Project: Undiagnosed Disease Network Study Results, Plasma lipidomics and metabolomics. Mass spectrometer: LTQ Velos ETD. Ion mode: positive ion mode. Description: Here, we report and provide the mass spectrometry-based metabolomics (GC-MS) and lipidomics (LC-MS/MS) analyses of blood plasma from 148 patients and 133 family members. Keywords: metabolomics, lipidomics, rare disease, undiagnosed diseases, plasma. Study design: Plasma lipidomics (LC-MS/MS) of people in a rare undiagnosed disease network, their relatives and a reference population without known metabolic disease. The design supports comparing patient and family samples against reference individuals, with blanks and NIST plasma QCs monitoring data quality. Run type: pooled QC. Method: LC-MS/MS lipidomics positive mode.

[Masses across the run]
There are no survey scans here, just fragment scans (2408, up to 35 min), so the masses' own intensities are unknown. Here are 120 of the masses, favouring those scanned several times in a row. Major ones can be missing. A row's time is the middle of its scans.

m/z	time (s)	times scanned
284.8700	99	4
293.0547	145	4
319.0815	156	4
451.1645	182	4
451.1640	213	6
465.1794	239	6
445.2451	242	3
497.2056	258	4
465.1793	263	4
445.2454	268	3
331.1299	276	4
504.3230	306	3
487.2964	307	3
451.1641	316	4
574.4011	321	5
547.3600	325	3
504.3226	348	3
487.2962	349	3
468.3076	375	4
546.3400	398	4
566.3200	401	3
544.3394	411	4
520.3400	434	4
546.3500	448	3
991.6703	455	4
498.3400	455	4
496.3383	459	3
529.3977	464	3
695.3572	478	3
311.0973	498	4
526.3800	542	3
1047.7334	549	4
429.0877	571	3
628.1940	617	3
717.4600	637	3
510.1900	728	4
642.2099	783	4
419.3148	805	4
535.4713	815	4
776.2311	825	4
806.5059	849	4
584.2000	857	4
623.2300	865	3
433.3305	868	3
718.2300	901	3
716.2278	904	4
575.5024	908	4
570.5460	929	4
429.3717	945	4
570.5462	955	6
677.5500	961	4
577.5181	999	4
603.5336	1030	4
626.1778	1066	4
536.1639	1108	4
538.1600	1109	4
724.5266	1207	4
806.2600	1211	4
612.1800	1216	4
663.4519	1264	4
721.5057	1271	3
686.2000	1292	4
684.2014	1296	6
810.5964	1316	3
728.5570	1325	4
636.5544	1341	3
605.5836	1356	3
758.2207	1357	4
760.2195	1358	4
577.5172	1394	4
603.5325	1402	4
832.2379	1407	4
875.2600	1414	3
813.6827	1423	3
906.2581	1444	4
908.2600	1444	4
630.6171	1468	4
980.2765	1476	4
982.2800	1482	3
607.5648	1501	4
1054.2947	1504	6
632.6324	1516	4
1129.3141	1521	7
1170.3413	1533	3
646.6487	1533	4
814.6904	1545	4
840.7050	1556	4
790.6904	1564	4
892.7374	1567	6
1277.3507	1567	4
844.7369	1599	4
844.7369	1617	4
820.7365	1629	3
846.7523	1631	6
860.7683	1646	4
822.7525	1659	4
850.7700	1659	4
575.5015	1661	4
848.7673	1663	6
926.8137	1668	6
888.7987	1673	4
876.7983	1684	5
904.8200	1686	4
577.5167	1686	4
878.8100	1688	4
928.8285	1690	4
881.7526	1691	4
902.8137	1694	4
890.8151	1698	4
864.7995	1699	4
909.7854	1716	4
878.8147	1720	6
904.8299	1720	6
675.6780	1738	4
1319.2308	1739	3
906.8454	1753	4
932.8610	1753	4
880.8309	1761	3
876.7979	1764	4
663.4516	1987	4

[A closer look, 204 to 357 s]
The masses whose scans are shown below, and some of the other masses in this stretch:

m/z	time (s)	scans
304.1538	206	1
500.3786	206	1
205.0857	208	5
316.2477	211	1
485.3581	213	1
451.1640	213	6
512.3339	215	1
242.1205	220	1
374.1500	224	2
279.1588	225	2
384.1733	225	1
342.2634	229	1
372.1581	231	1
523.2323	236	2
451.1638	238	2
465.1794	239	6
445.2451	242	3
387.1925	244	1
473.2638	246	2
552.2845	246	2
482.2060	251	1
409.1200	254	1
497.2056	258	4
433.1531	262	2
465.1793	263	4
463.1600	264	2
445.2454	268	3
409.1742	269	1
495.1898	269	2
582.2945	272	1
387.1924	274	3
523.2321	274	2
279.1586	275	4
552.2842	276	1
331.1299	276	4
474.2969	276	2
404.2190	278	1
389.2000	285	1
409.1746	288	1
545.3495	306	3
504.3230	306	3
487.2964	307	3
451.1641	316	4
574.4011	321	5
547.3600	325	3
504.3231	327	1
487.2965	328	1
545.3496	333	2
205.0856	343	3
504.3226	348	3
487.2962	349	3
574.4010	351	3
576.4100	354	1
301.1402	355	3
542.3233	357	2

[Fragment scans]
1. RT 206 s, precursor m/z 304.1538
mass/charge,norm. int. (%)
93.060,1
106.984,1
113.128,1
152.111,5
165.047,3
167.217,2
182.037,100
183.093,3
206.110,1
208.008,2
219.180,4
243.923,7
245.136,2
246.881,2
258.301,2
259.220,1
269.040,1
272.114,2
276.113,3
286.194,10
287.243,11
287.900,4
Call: The ion is C17H22NO4+. This scan alone may not settle the call. Much of the strong signal is not assigned to this ion.

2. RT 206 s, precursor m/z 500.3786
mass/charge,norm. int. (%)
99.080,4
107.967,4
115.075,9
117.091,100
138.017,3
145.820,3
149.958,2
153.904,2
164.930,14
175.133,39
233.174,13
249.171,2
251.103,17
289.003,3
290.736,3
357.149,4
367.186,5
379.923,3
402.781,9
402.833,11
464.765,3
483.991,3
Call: [M+NH4]+ of C24H50O9, probably PPG (8), CC(O)COC(C)COC(C)COC(C)COC(C)COC(C)COC(C)COC(C)CO. Likely class: Organooxygen compounds. This scan alone may not settle the call.
Ranked candidates for C24H50O9 [M+NH4]+: PPG (8), CC(O)COC(C)COC(C)COC(C)COC(C)COC(C)COC(C)COC(C)CO 0.72 | OCCCOCCCOCCCOCCCOCCCOCCCOCCCOCCCO 0.04 | CC(O)COC(C)COC(C)COC(C)COCC(C)OCC(C)OCC(C)OCC(C)O 0.04 | other 0.20
Peak formulas, by exact mass: 99.080 C6H11O+ | 115.075 C6H11O2+ | 117.091 C6H13O2+ | 175.133 C9H19O3+ | 233.174 C12H25O4+

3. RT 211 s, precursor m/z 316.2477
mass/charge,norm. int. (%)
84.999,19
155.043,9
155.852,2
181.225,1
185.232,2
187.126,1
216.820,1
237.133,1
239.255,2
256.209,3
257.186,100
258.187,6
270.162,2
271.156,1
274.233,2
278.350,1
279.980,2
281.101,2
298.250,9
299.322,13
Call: The ion is C17H34NO4+. This scan alone may not settle the call. Much of the strong signal is not assigned to this ion.

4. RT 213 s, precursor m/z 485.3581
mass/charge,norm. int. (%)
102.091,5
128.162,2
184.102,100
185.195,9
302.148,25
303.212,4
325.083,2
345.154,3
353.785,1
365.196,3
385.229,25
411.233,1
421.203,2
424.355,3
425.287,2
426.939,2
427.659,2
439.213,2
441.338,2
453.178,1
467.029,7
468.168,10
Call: Ion formula probably C26H49N2O6+. This scan alone may not settle the call. Much of the strong signal is not assigned to this ion.

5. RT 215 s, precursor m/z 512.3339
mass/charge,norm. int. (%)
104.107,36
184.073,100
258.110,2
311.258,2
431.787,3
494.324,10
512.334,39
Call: A weak lead: LPC 16:0;O, C24H50NO8P, [M+H]+.
Peak formulas, by exact mass: 104.107 C5H14NO+ | 184.073 C5H15NO4P+ | 494.324 C24H49NO7P+ | 512.334 C24H51NO8P+ precursor

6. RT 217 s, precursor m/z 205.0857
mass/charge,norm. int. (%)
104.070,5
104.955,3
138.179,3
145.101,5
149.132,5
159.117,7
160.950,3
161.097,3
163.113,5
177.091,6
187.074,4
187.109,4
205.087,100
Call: Ion formula probably C12H13O3+. This scan alone may not settle the call.

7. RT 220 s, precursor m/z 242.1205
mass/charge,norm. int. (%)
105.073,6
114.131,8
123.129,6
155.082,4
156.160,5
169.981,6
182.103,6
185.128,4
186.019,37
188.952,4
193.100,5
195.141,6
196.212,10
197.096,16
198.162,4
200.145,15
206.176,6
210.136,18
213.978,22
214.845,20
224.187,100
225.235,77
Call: Ion formula probably C12H20NO2S+. This scan alone may not settle the call. Much of the strong signal is not assigned to this ion.

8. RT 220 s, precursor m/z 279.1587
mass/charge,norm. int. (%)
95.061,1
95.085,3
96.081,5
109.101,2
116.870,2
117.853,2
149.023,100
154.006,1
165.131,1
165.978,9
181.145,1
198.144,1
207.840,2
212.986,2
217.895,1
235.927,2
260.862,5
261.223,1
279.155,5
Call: Ion C16H23O4+, likely [M+H]+ of C16H22O4; structure open. Likely class: Benzene and substituted derivatives. This scan alone may not settle the call.
Ranked candidates for C16H22O4 [M+H]+: Dibutyl phthalate, CCCCOC(=O)c1ccccc1C(=O)OCCCC 0.29 | Diisobutyl phthalate, CC(C)COC(=O)c1ccccc1C(=O)OCC(C)C 0.07 | Octyl hydrogen phthalate, CCCCCCCCOC(=O)c1ccccc1C(=O)O 0.05 | other 0.59
Peak formulas, by exact mass: 149.023 C8H5O3+

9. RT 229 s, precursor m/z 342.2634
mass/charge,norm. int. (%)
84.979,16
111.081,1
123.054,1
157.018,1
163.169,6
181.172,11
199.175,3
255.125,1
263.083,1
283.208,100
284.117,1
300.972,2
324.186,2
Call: Ion formula probably C19H36NO4+. This scan alone may not settle the call. Much of the strong signal is not assigned to this ion.

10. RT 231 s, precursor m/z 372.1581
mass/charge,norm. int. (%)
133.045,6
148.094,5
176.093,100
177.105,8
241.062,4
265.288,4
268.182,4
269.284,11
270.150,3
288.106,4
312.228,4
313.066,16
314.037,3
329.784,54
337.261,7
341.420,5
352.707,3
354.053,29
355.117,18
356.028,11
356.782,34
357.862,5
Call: The ion is C19H23ClN5O+. This scan alone may not settle the call.

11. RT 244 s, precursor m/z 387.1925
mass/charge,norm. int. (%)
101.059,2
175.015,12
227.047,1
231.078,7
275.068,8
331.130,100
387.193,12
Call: Losses from the precursor: C4H8 to 331.130. Tentative formulas, best first: C19H32O6P+ 0.42. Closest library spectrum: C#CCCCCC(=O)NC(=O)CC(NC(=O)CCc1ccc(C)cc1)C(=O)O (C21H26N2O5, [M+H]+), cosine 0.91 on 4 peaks; too weak to name it.

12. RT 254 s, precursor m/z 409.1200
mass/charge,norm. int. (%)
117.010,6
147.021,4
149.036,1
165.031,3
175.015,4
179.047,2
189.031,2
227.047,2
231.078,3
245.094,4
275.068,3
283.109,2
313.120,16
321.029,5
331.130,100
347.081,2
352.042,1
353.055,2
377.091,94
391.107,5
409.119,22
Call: Reads as metal adduct ion.

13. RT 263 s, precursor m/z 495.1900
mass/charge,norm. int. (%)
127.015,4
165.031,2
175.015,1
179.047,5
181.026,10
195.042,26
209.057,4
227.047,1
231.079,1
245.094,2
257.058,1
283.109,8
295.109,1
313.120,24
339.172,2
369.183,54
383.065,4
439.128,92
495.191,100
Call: Losses from the precursor: C4H8 to 439.128. Tentative formulas, best first: C21H37O9P2+ 0.81. Top candidate: [M+H]+ of C21H36O9P2. If C21H37O9P2+: peaks explained: 439.128 C17H29O9P2+, 383.065 C13H21O9P2+, 369.183 C19H30O5P+, 313.120 C15H22O5P+, 283.109 C14H20O4P+, 209.057 C7H14O5P+, 195.042 C6H12O5P+, 181.026 C5H10O5P+, 179.047 C6H12O4P+, 127.015 C2H8O4P+.

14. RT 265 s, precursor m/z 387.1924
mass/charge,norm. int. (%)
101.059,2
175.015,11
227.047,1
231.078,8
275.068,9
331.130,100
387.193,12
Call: Losses from the precursor: C4H8 to 331.130. Tentative formulas, best first: C19H32O6P+ 0.54; C24H28NaO3+ 0.08. Top candidate: [M+H]+ of C19H31O6P. If C19H32O6P+: assigned ions: 331.130 C15H24O6P+, 275.068 C11H16O6P+, 231.078 C10H16O4P+, 175.015 C6H8O4P+. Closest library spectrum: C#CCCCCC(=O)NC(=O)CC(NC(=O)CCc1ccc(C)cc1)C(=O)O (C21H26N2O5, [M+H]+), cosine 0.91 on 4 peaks; too weak to name it.

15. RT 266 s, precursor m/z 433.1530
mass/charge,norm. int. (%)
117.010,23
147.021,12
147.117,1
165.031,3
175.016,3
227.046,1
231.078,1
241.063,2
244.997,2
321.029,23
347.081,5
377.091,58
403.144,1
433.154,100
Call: Ion formula probably C19H31O7P2+.
Ranked candidates for C19H30O7P2 [M+H]+: CC(C)(C)c1ccc(OP2(=O)OCC3(COP(=O)(O)C3)CO2)c(C(C)(C)C)c1 (in silico) 0.16 | other 0.84
Peak formulas, by exact mass: 147.021 C5H8O3P+ | 165.031 C5H10O4P+ | 175.016 C6H8O4P+ | 244.997 C5H11O7P2+ | 321.029 C11H15O7P2+ | 347.081 C14H21O6P2+ | 377.091 C15H23O7P2+ | 433.154 C19H31O7P2+ precursor

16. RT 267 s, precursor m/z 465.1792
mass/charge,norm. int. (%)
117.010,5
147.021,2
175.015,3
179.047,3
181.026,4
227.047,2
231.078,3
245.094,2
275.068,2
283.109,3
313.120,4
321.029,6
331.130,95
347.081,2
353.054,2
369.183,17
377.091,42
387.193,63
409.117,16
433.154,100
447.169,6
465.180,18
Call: Losses from the precursor: CH4O to 433.154, C4H8 to 409.117. Tentative formulas, best first: C20H35O8P2+ 0.59. Top candidate: [M+H]+ of C20H34O8P2. If C20H35O8P2+: peaks explained: 447.169 C20H33O7P2+, 433.154 C19H31O7P2+, 409.117 C16H27O8P2+, 377.091 C15H23O7P2+, 369.183 C19H30O5P+, 321.029 C11H15O7P2+, 313.120 C15H22O5P+, 181.026 C5H10O5P+.

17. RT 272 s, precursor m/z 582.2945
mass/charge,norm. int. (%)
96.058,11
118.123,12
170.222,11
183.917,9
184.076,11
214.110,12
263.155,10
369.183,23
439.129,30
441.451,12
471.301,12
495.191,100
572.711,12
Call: Tentative formulas, best first: C35H40N3O5+ 0.12.

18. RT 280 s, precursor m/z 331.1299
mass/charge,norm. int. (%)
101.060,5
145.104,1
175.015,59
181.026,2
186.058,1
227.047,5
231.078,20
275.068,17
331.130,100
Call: Ion formula probably C15H24O6P+.
Ranked candidates for C15H23O6P [M+H]+: CCCCOP(=O)(OCC1(CO)COC1)Oc1ccccc1 (in silico) 0.15 | other 0.85
Peak formulas, by exact mass: 101.060 C5H9O2+ | 175.015 C6H8O4P+ | 227.047 C10H12O4P+ | 231.078 C10H16O4P+ | 275.068 C11H16O6P+ | 331.130 C15H24O6P+ precursor

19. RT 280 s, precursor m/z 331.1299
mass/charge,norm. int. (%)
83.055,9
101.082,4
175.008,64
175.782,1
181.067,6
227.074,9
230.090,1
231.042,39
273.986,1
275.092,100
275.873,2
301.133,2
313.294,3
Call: Ion formula probably C18H15N6O+. Possibly formed in the source.
Peak formulas, by exact mass: 275.092 C16H11N4O+

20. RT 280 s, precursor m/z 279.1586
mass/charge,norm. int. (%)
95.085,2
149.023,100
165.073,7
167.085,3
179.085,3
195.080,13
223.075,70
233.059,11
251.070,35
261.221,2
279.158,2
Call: Ion C16H23O4+, likely [M+H]+ of C16H22O4; structure open.

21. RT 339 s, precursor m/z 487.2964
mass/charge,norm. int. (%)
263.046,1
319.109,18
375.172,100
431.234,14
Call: [M+H]+ of C29H43O4P; best candidate, uncertain: CC(C)(C)c1cc2c(c(C(C)(C)C)c1)OP(=O)(O)Oc1c(cc(C(C)(C)C)cc1C(C)(C)C)C2. Likely class: Organic phosphoric acids and derivatives.
Ranked candidates for C29H43O4P [M+H]+: CC(C)(C)c1cc2c(c(C(C)(C)C)c1)OP(=O)(O)Oc1c(cc(C(C)(C)C)cc1C(C)(C)C)C2 0.54 | CC(C)(C)c1ccc2c(C(C)(C)C)c1Cc1c(C(C)(C)C)ccc(c1C(C)(C)C)OP(=O)(O)O2 0.04 | COP1(=O)Oc2c(cc(C(C)(C)C)cc2C(C)(C)C)-c2cc(C(C)(C)C)cc(C(C)(C)C)c2O1 0.04 | CC(C)(C)c1cc2c(c(C(C)(C)C)c1)Cc1c(cc(C(C)(C)C)cc1C(C)(C)C)OP(=O)(O)O2 0.04 | other 0.34
Peak formulas, by exact mass: 319.109 C17H20O4P+ | 375.172 C21H28O4P+ | 431.234 C25H36O4P+

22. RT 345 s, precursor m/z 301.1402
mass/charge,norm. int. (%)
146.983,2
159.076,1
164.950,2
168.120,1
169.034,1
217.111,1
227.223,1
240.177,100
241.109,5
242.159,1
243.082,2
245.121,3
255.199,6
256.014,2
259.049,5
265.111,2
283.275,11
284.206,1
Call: Ion formula probably C16H22NaO4+. This scan alone may not settle the call.

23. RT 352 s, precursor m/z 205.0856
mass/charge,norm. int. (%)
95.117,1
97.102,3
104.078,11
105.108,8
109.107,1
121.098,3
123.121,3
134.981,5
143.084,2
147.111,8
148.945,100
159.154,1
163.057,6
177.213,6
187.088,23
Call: The ion is C12H13O3+. This scan alone may not settle the call. Much of the strong signal is not assigned to this ion.

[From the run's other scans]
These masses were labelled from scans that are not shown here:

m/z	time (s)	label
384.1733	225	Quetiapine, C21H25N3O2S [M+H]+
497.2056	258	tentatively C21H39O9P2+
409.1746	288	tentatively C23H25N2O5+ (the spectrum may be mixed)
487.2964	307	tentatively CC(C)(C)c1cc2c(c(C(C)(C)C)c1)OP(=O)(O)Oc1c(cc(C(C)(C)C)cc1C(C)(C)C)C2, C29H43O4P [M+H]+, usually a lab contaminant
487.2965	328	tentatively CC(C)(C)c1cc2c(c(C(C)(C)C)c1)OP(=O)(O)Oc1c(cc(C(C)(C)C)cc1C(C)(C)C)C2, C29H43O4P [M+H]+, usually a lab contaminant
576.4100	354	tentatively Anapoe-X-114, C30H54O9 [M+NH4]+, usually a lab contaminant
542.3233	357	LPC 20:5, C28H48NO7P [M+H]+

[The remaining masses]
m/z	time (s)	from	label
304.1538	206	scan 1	probably C17H22NO4+ (the spectrum may be mixed)
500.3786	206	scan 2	likely PPG (8), C24H50O9 [M+NH4]+, usually a lab contaminant
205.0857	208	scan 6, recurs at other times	tentatively C12H13O3+ (perhaps background, or a peak's tail)
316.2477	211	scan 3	probably C17H34NO4+ (the spectrum may be mixed)
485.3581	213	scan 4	tentatively C26H49N2O6+ (the spectrum may be mixed)
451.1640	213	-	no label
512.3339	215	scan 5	tentatively LPC 16:0;O, C24H50NO8P [M+H]+
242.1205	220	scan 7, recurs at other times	tentatively C12H20NO2S+ (the spectrum may be mixed) (perhaps background, or a peak's tail)
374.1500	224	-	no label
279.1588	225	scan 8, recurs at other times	probably C16H22O4 [M+H]+ (perhaps background, or a peak's tail)
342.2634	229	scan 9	tentatively C19H36NO4+ (the spectrum may be mixed)
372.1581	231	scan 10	probably C19H23ClN5O+
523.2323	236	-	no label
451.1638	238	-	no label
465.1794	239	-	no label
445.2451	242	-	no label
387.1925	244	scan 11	no label
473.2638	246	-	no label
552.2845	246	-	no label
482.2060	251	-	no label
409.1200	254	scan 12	probably a metal adduct ion
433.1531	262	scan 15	tentatively C19H31O7P2+
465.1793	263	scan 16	no label
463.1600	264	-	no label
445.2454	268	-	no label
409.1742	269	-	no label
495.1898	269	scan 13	no label
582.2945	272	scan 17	no label
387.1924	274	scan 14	no label
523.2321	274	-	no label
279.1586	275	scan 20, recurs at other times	probably C16H22O4 [M+H]+ (perhaps background, or a peak's tail)
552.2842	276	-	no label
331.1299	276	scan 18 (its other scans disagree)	tentatively C15H24O6P+
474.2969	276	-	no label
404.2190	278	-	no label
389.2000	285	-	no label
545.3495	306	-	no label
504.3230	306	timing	probably [M+NH4]+ of the molecule that gives 487.2964 (C29H43O4P), usually a lab contaminant
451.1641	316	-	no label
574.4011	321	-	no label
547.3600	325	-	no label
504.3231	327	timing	probably [M+NH4]+ of the molecule that gives 487.2965 (C29H43O4P), usually a lab contaminant
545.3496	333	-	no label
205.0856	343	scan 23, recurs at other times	probably C12H13O3+ (the spectrum may be mixed) (perhaps background, or a peak's tail)
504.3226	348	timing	probably [M+NH4]+ of the molecule that gives 487.2962 (C29H43O4P), usually a lab contaminant
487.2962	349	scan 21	tentatively CC(C)(C)c1cc2c(c(C(C)(C)C)c1)OP(=O)(O)Oc1c(cc(C(C)(C)C)cc1C(C)(C)C)C2, C29H43O4P [M+H]+, usually a lab contaminant
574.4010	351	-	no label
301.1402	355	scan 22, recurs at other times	tentatively C16H22NaO4+ (perhaps background, or a peak's tail)

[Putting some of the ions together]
- At 307 s, 2 masses probably come from one molecule, tentatively CC(C)(C)c1cc2c(c(C(C)(C)C)c1)OP(=O)(O)Oc1c(cc(C(C)(C)C)cc1C(C)(C)C)C2 (C29H43O4P), usually a lab contaminant: 487.2964 [M+H]+ and 504.3230 [M+NH4]+.
- At 328 s, 2 masses probably come from one molecule, tentatively CC(C)(C)c1cc2c(c(C(C)(C)C)c1)OP(=O)(O)Oc1c(cc(C(C)(C)C)cc1C(C)(C)C)C2 (C29H43O4P), usually a lab contaminant: 487.2965 [M+H]+ and 504.3231 [M+NH4]+.
- At 349 s, 2 masses probably come from one molecule, tentatively CC(C)(C)c1cc2c(c(C(C)(C)C)c1)OP(=O)(O)Oc1c(cc(C(C)(C)C)cc1C(C)(C)C)C2 (C29H43O4P), usually a lab contaminant: 487.2962 [M+H]+ and 504.3226 [M+NH4]+.